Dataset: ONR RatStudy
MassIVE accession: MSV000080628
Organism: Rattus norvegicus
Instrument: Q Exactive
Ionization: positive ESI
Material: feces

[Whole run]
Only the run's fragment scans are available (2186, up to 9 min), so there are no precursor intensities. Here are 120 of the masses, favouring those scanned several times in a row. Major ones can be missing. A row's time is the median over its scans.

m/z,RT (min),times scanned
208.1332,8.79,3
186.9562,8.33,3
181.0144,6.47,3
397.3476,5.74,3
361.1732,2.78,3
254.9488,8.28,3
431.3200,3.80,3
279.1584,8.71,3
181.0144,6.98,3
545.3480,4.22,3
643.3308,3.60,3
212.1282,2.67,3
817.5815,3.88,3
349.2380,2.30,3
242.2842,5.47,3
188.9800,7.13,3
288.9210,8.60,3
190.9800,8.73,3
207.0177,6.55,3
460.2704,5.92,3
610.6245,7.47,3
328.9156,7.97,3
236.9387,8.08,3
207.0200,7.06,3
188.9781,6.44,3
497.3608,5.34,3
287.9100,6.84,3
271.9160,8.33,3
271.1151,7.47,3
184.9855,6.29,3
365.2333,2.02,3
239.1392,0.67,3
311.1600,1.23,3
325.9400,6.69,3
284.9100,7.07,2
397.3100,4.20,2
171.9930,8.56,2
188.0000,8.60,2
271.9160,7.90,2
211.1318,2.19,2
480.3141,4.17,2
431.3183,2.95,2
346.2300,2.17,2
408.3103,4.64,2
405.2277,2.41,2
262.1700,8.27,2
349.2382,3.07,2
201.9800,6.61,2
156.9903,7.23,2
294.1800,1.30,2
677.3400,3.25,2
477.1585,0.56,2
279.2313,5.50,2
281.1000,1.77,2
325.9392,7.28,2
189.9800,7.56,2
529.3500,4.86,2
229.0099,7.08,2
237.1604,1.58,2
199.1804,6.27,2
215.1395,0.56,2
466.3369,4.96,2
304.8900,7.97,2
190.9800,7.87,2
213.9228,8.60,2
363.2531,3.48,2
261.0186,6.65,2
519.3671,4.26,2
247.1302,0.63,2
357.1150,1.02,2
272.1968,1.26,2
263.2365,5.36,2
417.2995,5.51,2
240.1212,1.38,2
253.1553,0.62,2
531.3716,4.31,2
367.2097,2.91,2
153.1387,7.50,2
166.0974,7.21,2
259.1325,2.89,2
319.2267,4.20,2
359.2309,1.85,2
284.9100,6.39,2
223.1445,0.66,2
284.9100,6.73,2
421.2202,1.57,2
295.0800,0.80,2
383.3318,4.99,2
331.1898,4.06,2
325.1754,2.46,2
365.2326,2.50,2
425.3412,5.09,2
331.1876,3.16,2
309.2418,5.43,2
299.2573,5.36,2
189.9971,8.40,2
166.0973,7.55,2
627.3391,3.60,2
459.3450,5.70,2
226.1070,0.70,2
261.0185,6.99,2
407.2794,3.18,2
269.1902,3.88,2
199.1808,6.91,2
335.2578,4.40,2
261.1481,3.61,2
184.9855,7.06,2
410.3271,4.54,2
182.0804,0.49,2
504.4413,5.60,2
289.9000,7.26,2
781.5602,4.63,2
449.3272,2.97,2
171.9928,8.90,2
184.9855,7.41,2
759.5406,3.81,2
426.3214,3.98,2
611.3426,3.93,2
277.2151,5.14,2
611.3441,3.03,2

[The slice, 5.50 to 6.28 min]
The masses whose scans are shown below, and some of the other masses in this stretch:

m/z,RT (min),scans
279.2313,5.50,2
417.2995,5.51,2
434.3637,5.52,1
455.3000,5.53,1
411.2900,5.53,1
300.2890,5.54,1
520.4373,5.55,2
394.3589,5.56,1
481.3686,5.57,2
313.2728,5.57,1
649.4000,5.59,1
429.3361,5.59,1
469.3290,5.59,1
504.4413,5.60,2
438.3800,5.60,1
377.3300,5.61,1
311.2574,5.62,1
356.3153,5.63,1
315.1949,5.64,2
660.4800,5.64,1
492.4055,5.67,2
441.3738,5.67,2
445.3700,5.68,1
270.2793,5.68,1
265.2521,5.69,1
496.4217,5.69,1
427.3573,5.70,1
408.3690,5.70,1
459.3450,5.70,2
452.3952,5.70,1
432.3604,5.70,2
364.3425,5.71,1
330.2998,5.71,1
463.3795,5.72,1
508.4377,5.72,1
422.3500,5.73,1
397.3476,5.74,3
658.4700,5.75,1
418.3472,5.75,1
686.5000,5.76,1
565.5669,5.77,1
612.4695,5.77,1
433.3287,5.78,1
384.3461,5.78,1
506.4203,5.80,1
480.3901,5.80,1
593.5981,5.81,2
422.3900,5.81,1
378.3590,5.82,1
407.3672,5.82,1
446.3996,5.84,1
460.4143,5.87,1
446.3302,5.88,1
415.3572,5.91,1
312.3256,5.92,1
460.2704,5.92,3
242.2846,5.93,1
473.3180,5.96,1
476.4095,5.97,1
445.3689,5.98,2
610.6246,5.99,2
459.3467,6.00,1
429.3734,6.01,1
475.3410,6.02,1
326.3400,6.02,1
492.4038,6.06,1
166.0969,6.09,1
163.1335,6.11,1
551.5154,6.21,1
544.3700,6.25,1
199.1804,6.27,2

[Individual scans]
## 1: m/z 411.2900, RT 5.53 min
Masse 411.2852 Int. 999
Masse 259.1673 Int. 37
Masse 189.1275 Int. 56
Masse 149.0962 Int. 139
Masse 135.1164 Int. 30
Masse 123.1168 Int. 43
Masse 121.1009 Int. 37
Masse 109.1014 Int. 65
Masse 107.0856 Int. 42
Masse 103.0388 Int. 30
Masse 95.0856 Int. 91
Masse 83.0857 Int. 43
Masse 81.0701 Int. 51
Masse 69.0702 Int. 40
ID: Formula candidates: C27H39O3+, score 0.75. If C27H39O3+: peaks explained: 189.1275 C13H17O+, 149.0962 C10H13O+, 135.1164 C10H15+, 123.1168 C9H15+, 109.1014 C8H13+, 107.0856 C8H11+, 103.0388 C4H7O3+, 95.0856 C7H11+, 83.0857 C6H11+, 81.0701 C6H9+, 69.0702 C5H9+. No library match. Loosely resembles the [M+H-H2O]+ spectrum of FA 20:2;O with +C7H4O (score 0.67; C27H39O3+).

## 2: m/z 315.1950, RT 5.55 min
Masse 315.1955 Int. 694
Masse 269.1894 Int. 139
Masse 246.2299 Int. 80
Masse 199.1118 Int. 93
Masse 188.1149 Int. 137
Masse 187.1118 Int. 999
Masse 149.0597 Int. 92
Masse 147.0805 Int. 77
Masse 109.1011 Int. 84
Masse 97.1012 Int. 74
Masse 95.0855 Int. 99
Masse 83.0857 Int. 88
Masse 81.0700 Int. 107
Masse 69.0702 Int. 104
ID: Likely CC(C)c1ccc2c(c1)C(=O)CC1C(C)(C(=O)O)CCCC21C or a close isomer (C20H26O3, [M+H]+).
Peaks:
  69.0702 = C5H9+
  81.0700 = C6H9+
  83.0857 = C6H11+
  95.0855 = C7H11+
  97.1012 = C7H13+
  109.1011 = C8H13+
  147.0805 = C10H11O+
  149.0597 = C9H9O2+
  187.1118 = C13H15O+
  199.1118 = C14H15O+
  269.1894 = C19H25O+ loss of CH2O2
  315.1955 = C20H27O3+ precursor
Candidates for C20H26O3 [M+H]+, with the chance of each:
  CC(C)c1ccc2c(c1)C(=O)CC1C(C)(C(=O)O)CCCC21C (0.48)
  CC(C)c1ccc2c(c1)C(=O)CC1C(C)(OC=O)CCCC21C (0.17)
  CC(C)c1ccc2c(c1)C(=O)CC1(C)C(C(=O)O)CCCC21C (0.07)
  12-Oxograndiflorenic acid, C=C1CC23CCC4C(C)(C(=O)O)CCCC4(C)C2=CC(=O)C1C3 (0.05)
  other (0.23)

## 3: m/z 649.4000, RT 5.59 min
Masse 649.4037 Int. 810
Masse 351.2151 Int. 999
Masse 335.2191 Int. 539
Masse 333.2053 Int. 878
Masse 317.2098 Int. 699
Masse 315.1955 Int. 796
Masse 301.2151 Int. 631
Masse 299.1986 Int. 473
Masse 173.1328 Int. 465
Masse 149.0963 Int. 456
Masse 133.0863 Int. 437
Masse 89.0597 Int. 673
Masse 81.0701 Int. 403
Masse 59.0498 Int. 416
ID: Fragments with one fitting formula: 173.1328 C13H17+, 89.0597 C4H9O2+, 81.0701 C6H9+, 59.0498 C3H7O+. Commonly read as 89.0597 (polyethylene glycol unit), though other structures fit. Formula candidates: C29H61O15+, score 0.09. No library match.

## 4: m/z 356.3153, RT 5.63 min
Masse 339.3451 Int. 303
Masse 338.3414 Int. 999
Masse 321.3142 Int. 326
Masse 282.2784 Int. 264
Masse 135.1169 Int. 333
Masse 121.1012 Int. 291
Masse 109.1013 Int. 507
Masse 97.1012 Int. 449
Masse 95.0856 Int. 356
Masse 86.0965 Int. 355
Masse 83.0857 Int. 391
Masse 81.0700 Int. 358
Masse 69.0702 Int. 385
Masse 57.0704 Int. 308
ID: Ion C21H42NO3+, likely [M+H]+ of C21H41NO3; structure open.
Peaks:
  57.0704 = C4H9+
  69.0702 = C5H9+
  81.0700 = C6H9+
  83.0857 = C6H11+
  86.0965 = C5H12N+
  95.0856 = C7H11+
  97.1012 = C7H13+
  109.1013 = C8H13+
  135.1169 = C10H15+
  282.2784 = C18H36NO+ loss of C3H6O2

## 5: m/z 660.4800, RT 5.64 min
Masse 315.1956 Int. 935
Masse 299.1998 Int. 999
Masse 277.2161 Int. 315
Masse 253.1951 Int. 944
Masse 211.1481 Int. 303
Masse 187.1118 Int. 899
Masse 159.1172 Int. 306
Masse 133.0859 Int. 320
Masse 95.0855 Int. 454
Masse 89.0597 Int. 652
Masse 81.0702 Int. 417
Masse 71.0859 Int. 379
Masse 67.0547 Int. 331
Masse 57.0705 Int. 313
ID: Fragments with one fitting formula: 159.1172 C12H15+, 95.0855 C7H11+, 89.0597 C4H9O2+, 81.0702 C6H9+, 71.0859 C5H11+, 67.0547 C5H7+, 57.0705 C4H9+. Commonly read as 89.0597 (polyethylene glycol unit), though other structures fit. Formula: undetermined. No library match.

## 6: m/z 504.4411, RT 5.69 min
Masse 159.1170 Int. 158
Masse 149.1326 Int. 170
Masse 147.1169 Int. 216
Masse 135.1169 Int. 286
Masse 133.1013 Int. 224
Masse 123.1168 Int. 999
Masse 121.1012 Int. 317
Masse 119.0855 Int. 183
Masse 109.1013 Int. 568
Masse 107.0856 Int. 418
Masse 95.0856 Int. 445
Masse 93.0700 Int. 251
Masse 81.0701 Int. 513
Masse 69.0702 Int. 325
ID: Ion C32H58NO3+, likely [M+NH4]+ of C32H54O3; structure open.
Peaks:
  69.0702 = C5H9+
  81.0701 = C6H9+
  93.0700 = C7H9+
  95.0856 = C7H11+
  107.0856 = C8H11+
  109.1013 = C8H13+
  119.0855 = C9H11+
  123.1168 = C9H15+
  133.1013 = C10H13+
  135.1169 = C10H15+
  147.1169 = C11H15+
  149.1326 = C11H17+
  159.1170 = C12H15+

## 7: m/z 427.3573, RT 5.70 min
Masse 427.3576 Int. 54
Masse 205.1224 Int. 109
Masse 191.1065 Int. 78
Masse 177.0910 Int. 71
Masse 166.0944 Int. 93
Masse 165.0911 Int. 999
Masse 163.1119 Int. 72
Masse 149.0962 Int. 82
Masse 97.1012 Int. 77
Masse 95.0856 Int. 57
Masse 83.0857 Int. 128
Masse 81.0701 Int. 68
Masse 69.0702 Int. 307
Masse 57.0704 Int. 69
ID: Ion C29H47O2+, likely [M+H]+ of C29H46O2; structure open. Class: Prenol lipids.
Peaks:
  57.0704 = C4H9+
  69.0702 = C5H9+
  81.0701 = C6H9+
  83.0857 = C6H11+
  95.0856 = C7H11+
  97.1012 = C7H13+
  149.0962 = C10H13O+
  163.1119 = C11H15O+
  165.0911 = C10H13O2+
  177.0910 = C11H13O2+
  191.1065 = C12H15O2+
  205.1224 = C13H17O2+
  427.3576 = C29H47O2+ precursor
Candidates for C29H46O2 [M+H]+, with the chance of each:
  CC(C)=CCCC(C)=CCCC(C)CCCC1(C)CCc2c(C)c(O)c(C)c(C)c2O1 (0.49)
  other (0.51)

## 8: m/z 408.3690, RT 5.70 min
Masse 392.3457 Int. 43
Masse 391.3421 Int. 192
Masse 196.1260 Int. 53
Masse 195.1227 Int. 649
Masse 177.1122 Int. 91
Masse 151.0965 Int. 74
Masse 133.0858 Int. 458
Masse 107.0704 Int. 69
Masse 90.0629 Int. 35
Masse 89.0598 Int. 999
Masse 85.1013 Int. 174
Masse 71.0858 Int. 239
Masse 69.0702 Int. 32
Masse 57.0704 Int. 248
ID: [M+NH4]+ of C22H46O5; a weak lead is 2-[2-[2-(2-tetradecoxyethoxy)ethoxy]ethoxy]ethanol, CCCCCCCCCCCCCCOCCOCCOCCOCCO or something close to it.
Peaks:
  57.0704 = C4H9+
  71.0858 = C5H11+
  85.1013 = C6H13+
  107.0704 = C4H11O3+
  151.0965 = C6H15O4+
  195.1227 = C8H19O5+
  391.3421 = C22H47O5+ loss of NH3

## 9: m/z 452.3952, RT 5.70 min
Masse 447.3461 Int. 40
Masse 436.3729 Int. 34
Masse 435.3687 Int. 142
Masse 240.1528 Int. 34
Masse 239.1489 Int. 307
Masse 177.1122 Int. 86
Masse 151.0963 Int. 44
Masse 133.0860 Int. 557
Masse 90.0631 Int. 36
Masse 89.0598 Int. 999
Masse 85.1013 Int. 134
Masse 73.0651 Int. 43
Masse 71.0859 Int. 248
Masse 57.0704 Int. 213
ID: [M+NH4]+ of C24H50O6; a weak lead is CCCCCCCCCCCCCCOCCOCCOCCOCCOCCO or something close to it.
Peaks:
  57.0704 = C4H9+
  71.0859 = C5H11+
  73.0651 = C4H9O+
  85.1013 = C6H13+
  151.0963 = C6H15O4+
  239.1489 = C10H23O6+
  435.3687 = C24H51O6+ loss of NH3

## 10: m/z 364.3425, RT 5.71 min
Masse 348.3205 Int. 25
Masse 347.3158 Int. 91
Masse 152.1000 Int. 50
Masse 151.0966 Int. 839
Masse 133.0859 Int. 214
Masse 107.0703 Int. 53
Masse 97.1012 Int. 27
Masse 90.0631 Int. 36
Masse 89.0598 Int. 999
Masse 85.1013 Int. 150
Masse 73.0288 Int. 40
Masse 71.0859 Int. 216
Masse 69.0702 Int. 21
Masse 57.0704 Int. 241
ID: Likely 2-[2-(2-tetradecoxyethoxy)ethoxy]ethanol, CCCCCCCCCCCCCCOCCOCCOCCO or a close isomer (C20H42O4, [M+NH4]+).
Peaks:
  57.0704 = C4H9+
  71.0859 = C5H11+
  73.0288 = C3H5O2+
  85.1013 = C6H13+
  107.0703 = C4H11O3+
  151.0966 = C6H15O4+
  347.3158 = C20H43O4+ loss of NH3

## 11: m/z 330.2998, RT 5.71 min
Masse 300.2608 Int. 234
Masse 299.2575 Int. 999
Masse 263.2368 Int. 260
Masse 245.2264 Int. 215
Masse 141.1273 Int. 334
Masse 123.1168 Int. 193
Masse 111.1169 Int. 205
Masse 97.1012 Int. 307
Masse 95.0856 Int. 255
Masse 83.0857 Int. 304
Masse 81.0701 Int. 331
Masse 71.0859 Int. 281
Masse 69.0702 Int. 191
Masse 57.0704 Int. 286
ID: Ion C19H40NO3+, likely [M+NH4]+ of C19H36O3; structure open.
Peaks:
  57.0704 = C4H9+
  69.0702 = C5H9+
  71.0859 = C5H11+
  81.0701 = C6H9+
  83.0857 = C6H11+
  95.0856 = C7H11+
  97.1012 = C7H13+
  111.1169 = C8H15+
  123.1168 = C9H15+
  141.1273 = C9H17O+
  245.2264 = C18H29+
  263.2368 = C18H31O+
  299.2575 = C18H35O3+ loss of CH5N

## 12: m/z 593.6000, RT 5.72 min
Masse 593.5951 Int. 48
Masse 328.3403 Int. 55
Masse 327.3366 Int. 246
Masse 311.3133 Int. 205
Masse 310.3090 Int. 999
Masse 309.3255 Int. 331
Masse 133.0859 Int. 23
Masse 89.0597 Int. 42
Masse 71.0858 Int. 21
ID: Likely CCCCCCCCCCCCCCCCCC(=O)NCCNC(=O)CCCCCCCCCCCCCCCCC or a close isomer (C38H76N2O2, [M+H]+).
Peaks:
  309.3255 = C20H41N2+
  310.3090 = C20H40NO+
  327.3366 = C20H43N2O+
  593.5951 = C38H77N2O2+ precursor

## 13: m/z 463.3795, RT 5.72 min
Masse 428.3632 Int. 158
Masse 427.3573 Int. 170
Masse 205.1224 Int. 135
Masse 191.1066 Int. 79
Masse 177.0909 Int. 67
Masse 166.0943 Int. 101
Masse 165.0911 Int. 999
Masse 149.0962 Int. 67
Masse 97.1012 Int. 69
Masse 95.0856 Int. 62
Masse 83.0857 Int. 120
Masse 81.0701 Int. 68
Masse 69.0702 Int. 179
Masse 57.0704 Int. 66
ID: [M+H]+ of C29H50O4; a weak lead is Cc1c(C)c2c(c(C)c1O)CCC(C)(CCCC(C)CCCC(C)(O)CCCC(C)(C)O)O2 or something close to it.
Peaks:
  57.0704 = C4H9+
  69.0702 = C5H9+
  81.0701 = C6H9+
  83.0857 = C6H11+
  95.0856 = C7H11+
  97.1012 = C7H13+
  149.0962 = C10H13O+
  165.0911 = C10H13O2+
  177.0909 = C11H13O2+
  191.1066 = C12H15O2+
  205.1224 = C13H17O2+
  427.3573 = C29H47O2+ loss of 2 H2O
  428.3632 = C29H48O2+•
Candidates for C29H50O4 [M+H]+, with the chance of each:
  Cc1c(C)c2c(c(C)c1O)CCC(C)(CCCC(C)CCCC(C)(O)CCCC(C)(C)O)O2 (0.15)
  Cc1c(C)c2c(c(C)c1O)CCC(C)(CCCC(C)CC(O)CC(C)CCCC(C)(C)O)O2 (0.05)
  other (0.80)

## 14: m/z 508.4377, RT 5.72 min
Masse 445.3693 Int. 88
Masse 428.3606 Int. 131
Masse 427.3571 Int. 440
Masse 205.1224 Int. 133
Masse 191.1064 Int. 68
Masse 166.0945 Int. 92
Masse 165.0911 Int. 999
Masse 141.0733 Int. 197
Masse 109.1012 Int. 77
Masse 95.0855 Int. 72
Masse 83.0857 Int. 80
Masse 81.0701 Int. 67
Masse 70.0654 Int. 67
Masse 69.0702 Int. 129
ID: Ion C31H58NO4+, likely [M+NH4]+ of C31H54O4; structure open. A better scan would help confirm this.
Peaks:
  69.0702 = C5H9+
  81.0701 = C6H9+
  83.0857 = C6H11+
  95.0855 = C7H11+
  109.1012 = C8H13+
  165.0911 = C10H13O2+
  191.1064 = C12H15O2+
  205.1224 = C13H17O2+
  427.3571 = C29H47O2+
  445.3693 = C29H49O3+

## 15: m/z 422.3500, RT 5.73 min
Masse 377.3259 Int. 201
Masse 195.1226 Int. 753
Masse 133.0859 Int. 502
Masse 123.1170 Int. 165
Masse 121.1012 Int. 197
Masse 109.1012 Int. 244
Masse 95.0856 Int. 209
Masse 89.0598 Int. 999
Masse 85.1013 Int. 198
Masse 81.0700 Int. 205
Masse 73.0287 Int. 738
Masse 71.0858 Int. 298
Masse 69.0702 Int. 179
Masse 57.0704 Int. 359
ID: Ion C22H48NO6+, likely [M+NH4]+ of C22H44O6; structure open.
Peaks:
  57.0704 = C4H9+
  69.0702 = C5H9+
  71.0858 = C5H11+
  73.0287 = C3H5O2+
  81.0700 = C6H9+
  85.1013 = C6H13+
  95.0856 = C7H11+
  109.1012 = C8H13+
  123.1170 = C9H15+
  195.1226 = C8H19O5+
  377.3259 = C21H45O5+ loss of CH3NO
Candidates for C22H44O6 [M+NH4]+, with the chance of each:
  CCCCCCCCCCCCCOCCOCCOCCOCCOC=O (in silico) (0.20)
  other (0.80)

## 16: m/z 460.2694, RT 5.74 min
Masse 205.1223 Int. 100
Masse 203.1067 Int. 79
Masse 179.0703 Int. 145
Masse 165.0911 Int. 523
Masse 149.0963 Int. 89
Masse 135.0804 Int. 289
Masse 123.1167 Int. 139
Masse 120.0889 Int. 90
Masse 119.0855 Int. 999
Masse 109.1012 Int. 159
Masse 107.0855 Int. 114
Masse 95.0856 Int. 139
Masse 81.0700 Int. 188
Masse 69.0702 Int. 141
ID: Ion formula probably C27H34N5O2+. A better scan would help confirm this.
Peaks:
  69.0702 = C5H9+
  81.0700 = C6H9+
  95.0856 = C7H11+
  107.0855 = C8H11+
  109.1012 = C8H13+
  119.0855 = C9H11+
  123.1167 = C9H15+
  135.0804 = C9H11O+
  149.0963 = C10H13O+
  165.0911 = C10H13O2+
  179.0703 = C8H9N3O2+•
  203.1067 = C13H15O2+
  205.1223 = C13H17O2+

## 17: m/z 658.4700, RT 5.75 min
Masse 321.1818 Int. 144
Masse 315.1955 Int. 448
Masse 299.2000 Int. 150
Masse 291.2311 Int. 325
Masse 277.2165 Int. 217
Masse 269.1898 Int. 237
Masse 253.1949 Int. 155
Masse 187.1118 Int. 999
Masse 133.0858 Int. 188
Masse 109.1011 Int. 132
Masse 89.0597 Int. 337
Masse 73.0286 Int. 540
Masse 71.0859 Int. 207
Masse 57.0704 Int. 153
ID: Fragments with one fitting formula: 109.1011 C8H13+, 89.0597 C4H9O2+, 73.0286 C3H5O2+, 71.0859 C5H11+, 57.0704 C4H9+. Commonly read as 89.0597 (polyethylene glycol unit), though other structures fit. Formula: undetermined. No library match.

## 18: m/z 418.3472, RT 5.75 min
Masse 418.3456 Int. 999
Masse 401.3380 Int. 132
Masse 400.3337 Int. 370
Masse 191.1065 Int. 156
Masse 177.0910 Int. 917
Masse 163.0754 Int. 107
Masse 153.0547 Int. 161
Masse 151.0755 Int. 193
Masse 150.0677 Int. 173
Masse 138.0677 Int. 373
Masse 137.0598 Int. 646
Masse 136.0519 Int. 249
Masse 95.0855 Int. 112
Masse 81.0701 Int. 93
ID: Fragments with one fitting formula: 95.0855 C7H11+, 81.0701 C6H9+. Formula: undetermined. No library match.

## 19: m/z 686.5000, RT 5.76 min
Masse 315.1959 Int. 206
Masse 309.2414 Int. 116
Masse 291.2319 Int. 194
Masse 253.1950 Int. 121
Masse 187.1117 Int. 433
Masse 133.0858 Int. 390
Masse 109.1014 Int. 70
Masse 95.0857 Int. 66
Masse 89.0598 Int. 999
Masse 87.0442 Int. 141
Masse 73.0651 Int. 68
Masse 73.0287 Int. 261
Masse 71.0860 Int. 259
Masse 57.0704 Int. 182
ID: Ion C34H72NO12+, likely [M+NH4]+ of C34H68O12; structure open. A better scan would help confirm this.
Peaks:
  57.0704 = C4H9+
  71.0860 = C5H11+
  73.0287 = C3H5O2+
  73.0651 = C4H9O+
  87.0442 = C4H7O2+
  89.0598 = C4H9O2+
  95.0857 = C7H11+
  109.1014 = C8H13+
  133.0858 = C6H13O3+
  187.1117 = C13H15O+
  253.1950 = C19H25+
  291.2319 = C19H31O2+
  309.2414 = C19H33O3+
  315.1959 = C20H27O3+
Candidates for C34H68O12 [M+NH4]+, with the chance of each:
  CCCCCCCCCCCCCOCCOCCOCCOCCOCCOCCOCCOCCOCCOCCC(=O)O (0.12)
  CCCCCCCCCCCCCOCCOCCOCCOCCOCCOCCOCCOCCOCCOCCOC=O (in silico) (0.09)
  other (0.79)

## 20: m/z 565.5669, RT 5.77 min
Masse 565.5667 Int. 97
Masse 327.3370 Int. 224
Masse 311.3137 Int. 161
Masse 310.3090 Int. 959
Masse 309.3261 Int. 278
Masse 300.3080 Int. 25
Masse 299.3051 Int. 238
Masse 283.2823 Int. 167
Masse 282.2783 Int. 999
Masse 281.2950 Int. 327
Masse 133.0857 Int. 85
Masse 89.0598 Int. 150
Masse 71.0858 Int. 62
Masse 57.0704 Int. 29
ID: Likely N-[2-(hexadecanoylamino)ethyl]octadecanamide, CCCCCCCCCCCCCCCCCC(=O)NCCNC(=O)CCCCCCCCCCCCCCC or a close isomer (C36H72N2O2, [M+H]+).
Peaks:
  71.0858 = C5H11+
  281.2950 = C18H37N2+
  282.2783 = C18H36NO+
  299.3051 = C18H39N2O+
  309.3261 = C20H41N2+
  310.3090 = C20H40NO+
  327.3370 = C20H43N2O+
  565.5667 = C36H73N2O2+ precursor

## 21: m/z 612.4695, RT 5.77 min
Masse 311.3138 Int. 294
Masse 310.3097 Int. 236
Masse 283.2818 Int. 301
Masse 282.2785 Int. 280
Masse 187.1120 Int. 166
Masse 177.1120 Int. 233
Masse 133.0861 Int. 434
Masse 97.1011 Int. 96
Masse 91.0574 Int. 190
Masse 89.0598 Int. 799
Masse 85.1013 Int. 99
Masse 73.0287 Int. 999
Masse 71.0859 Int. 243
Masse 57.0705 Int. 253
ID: The ion is C31H66NO10+. A better scan would help confirm this.
Peaks:
  57.0705 = C4H9+
  71.0859 = C5H11+
  73.0287 = C3H5O2+
  85.1013 = C6H13+
  89.0598 = C4H9O2+
  97.1011 = C7H13+
  133.0861 = C6H13O3+
  177.1120 = C8H17O4+
  187.1120 = C13H15O+
  282.2785 = C18H36NO+
  310.3097 = C20H40NO+

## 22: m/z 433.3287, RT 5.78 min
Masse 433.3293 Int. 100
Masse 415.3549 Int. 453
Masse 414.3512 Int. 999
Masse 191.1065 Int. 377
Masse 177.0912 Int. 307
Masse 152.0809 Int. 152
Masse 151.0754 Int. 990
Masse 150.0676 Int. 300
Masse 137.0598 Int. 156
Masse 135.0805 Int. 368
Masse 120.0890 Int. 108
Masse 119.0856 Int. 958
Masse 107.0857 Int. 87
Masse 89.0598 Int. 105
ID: Ion formula probably C27H45O4+. A better scan would help confirm this.
Peaks:
  107.0857 = C8H11+
  119.0856 = C9H11+
  135.0805 = C9H11O+
  137.0598 = C8H9O2+
  150.0676 = C9H10O2+•
  151.0754 = C9H11O2+
  177.0912 = C11H13O2+
  191.1065 = C12H15O2+
  433.3293 = C27H45O4+ precursor

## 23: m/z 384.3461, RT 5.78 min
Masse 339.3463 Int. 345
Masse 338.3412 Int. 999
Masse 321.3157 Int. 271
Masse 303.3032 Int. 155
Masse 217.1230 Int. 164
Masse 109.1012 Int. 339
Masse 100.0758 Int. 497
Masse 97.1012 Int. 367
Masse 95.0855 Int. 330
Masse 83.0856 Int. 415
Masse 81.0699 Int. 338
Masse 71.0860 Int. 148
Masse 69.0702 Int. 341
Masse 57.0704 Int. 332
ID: Ion C23H46NO3+, likely [M+H]+ of C23H45NO3; structure open. A better scan would help confirm this.
Peaks:
  57.0704 = C4H9+
  69.0702 = C5H9+
  71.0860 = C5H11+
  81.0699 = C6H9+
  83.0856 = C6H11+
  95.0855 = C7H11+
  97.1012 = C7H13+
  100.0758 = C5H10NO+
  109.1012 = C8H13+
  303.3032 = C22H39+
  321.3157 = C22H41O+ loss of CH5NO2
  338.3412 = C22H44NO+ loss of CH2O2
Candidates for C23H45NO3 [M+H]+, with the chance of each:
  23-amino-23-oxotricosanoic acid, NC(=O)CCCCCCCCCCCCCCCCCCCCCC(=O)O (0.13)
  other (0.87)

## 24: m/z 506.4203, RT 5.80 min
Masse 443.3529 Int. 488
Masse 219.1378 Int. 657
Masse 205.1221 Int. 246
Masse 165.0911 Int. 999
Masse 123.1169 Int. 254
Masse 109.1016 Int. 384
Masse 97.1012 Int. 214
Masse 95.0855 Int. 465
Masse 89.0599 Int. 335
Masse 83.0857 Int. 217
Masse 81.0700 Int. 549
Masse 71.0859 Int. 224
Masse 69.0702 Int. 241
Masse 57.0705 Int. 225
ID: Ion formula probably C31H56NO4+.
Peaks:
  57.0705 = C4H9+
  69.0702 = C5H9+
  71.0859 = C5H11+
  81.0700 = C6H9+
  83.0857 = C6H11+
  95.0855 = C7H11+
  97.1012 = C7H13+
  109.1016 = C8H13+
  123.1169 = C9H15+
  165.0911 = C10H13O2+
  205.1221 = C13H17O2+
  219.1378 = C14H19O2+
  443.3529 = C29H47O3+

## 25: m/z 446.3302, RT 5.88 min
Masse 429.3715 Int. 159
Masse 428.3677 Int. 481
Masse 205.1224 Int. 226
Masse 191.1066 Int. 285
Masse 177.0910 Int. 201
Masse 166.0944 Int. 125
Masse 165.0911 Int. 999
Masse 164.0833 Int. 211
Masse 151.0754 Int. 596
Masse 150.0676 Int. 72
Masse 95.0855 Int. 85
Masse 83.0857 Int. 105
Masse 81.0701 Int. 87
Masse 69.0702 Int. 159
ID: Fragments with one fitting formula: 95.0855 C7H11+, 83.0857 C6H11+, 81.0701 C6H9+, 69.0702 C5H9+. Formula: undetermined. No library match.

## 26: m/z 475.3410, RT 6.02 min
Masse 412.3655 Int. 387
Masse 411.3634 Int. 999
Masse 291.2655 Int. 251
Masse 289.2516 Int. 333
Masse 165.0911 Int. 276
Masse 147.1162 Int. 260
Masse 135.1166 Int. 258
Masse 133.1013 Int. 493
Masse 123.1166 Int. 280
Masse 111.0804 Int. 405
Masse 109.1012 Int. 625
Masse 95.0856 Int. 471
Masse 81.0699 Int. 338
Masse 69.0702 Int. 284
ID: Ion formula probably C29H47O5+. Another ion of the same compound would help confirm this.
Peaks:
  69.0702 = C5H9+
  81.0699 = C6H9+
  95.0856 = C7H11+
  109.1012 = C8H13+
  111.0804 = C7H11O+
  123.1166 = C9H15+
  133.1013 = C10H13+
  135.1166 = C10H15+
  147.1162 = C11H15+
  165.0911 = C10H13O2+
  289.2516 = C20H33O+

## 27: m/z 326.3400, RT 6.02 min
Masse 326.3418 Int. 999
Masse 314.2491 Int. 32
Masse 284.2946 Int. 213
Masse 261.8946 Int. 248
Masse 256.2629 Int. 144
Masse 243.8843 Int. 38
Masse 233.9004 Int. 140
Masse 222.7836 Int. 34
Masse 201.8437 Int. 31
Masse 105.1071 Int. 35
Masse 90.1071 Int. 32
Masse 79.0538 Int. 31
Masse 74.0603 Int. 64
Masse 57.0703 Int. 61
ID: The ion is C21H44NO+.

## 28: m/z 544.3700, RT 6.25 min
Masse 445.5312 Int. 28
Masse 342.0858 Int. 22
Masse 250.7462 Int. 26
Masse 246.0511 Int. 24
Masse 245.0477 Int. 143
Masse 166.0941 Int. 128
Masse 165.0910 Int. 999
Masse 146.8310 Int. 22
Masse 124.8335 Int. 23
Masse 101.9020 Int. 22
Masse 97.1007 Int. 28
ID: Ion formula probably C29H54NO6S+.
Peaks:
  165.0910 = C10H13O2+
  245.0477 = C10H13O5S+

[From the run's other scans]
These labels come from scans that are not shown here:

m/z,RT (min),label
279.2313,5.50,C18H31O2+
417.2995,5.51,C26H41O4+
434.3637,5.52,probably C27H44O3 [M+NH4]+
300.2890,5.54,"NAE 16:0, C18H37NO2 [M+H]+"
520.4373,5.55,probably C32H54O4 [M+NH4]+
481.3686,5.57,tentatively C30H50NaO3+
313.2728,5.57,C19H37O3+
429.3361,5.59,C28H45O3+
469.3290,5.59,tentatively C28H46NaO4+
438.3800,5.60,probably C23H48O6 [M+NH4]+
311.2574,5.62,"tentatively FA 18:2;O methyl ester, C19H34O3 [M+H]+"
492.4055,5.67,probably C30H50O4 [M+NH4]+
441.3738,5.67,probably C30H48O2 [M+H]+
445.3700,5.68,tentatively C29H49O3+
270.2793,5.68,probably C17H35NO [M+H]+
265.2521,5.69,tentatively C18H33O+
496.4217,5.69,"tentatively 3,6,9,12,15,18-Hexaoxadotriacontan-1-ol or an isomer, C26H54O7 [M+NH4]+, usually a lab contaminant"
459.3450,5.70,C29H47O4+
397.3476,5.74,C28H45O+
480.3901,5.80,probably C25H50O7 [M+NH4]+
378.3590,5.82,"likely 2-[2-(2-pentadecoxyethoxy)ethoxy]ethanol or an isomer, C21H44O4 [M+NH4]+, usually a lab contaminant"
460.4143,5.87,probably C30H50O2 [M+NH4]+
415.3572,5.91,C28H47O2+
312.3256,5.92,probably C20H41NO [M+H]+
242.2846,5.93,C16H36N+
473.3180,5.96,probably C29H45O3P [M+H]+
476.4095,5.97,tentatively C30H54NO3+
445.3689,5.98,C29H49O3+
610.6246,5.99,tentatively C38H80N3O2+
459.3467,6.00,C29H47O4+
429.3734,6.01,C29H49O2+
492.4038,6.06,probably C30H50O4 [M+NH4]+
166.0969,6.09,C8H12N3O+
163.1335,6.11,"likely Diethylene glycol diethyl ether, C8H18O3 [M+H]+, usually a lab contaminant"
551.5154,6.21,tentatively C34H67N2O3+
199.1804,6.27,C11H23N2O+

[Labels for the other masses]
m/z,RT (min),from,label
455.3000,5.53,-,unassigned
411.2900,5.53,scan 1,unassigned
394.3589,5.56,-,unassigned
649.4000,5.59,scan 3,unassigned
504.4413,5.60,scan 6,probably C32H54O3 [M+NH4]+
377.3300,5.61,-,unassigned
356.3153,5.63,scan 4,probably C21H41NO3 [M+H]+
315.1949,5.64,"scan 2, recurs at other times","likely CC(C)c1ccc2c(c1)C(=O)CC1C(C)(C(=O)O)CCCC21C or an isomer, C20H26O3 [M+H]+ (perhaps background, or a peak's tail)"
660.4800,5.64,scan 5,unassigned
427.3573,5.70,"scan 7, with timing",probably [M+H-2H2O]+ of the molecule that gives 463.3795 (C29H50O4)
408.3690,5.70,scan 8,"tentatively 2-[2-[2-(2-tetradecoxyethoxy)ethoxy]ethoxy]ethanol or an isomer, C22H46O5 [M+NH4]+, usually a lab contaminant"
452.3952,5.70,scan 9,"tentatively CCCCCCCCCCCCCCOCCOCCOCCOCCOCCO or an isomer, C24H50O6 [M+NH4]+, usually a lab contaminant"
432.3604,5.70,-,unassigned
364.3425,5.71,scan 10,"likely 2-[2-(2-tetradecoxyethoxy)ethoxy]ethanol or an isomer, C20H42O4 [M+NH4]+, usually a lab contaminant"
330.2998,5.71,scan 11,probably C19H36O3 [M+NH4]+
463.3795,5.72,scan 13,"tentatively Cc1c(C)c2c(c(C)c1O)CCC(C)(CCCC(C)CCCC(C)(O)CCCC(C)(C)O)O2 or an isomer, C29H50O4 [M+H]+"
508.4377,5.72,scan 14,probably C31H54O4 [M+NH4]+
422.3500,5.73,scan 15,probably C22H44O6 [M+NH4]+
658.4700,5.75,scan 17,unassigned
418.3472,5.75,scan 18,unassigned
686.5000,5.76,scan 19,probably C34H68O12 [M+NH4]+
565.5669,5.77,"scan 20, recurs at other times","likely N-[2-(hexadecanoylamino)ethyl]octadecanamide or an isomer, C36H72N2O2 [M+H]+, usually a lab contaminant (perhaps background, or a peak's tail)"
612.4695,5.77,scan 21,probably C31H66NO10+
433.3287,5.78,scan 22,tentatively C27H45O4+
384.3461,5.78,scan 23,probably C23H45NO3 [M+H]+
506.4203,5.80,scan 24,tentatively C31H56NO4+
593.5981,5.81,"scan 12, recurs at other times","likely CCCCCCCCCCCCCCCCCC(=O)NCCNC(=O)CCCCCCCCCCCCCCCCC or an isomer, C38H76N2O2 [M+H]+, usually a lab contaminant (perhaps background, or a peak's tail)"
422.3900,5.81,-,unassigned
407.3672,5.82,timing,probably [M+H-2H2O]+ of the molecule that gives 460.4143 (C30H50O2)
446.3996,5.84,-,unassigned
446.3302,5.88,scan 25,unassigned
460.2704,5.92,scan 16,tentatively C27H34N5O2+
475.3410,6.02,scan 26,tentatively C29H47O5+
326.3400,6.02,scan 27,probably C21H44NO+
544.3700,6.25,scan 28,tentatively C29H54NO6S+

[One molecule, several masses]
- At 5.72 min, 2 masses probably come from one molecule, tentatively Cc1c(C)c2c(c(C)c1O)CCC(C)(CCCC(C)CCCC(C)(O)CCCC(C)(C)O)O2 or an isomer (C29H50O4): 463.3795 [M+H]+ and 427.3573 [M+H-2H2O]+.
- At 5.87 min, 2 masses probably come from one molecule, C30H50O2: 460.4143 [M+NH4]+ and 407.3672 [M+H-2H2O]+.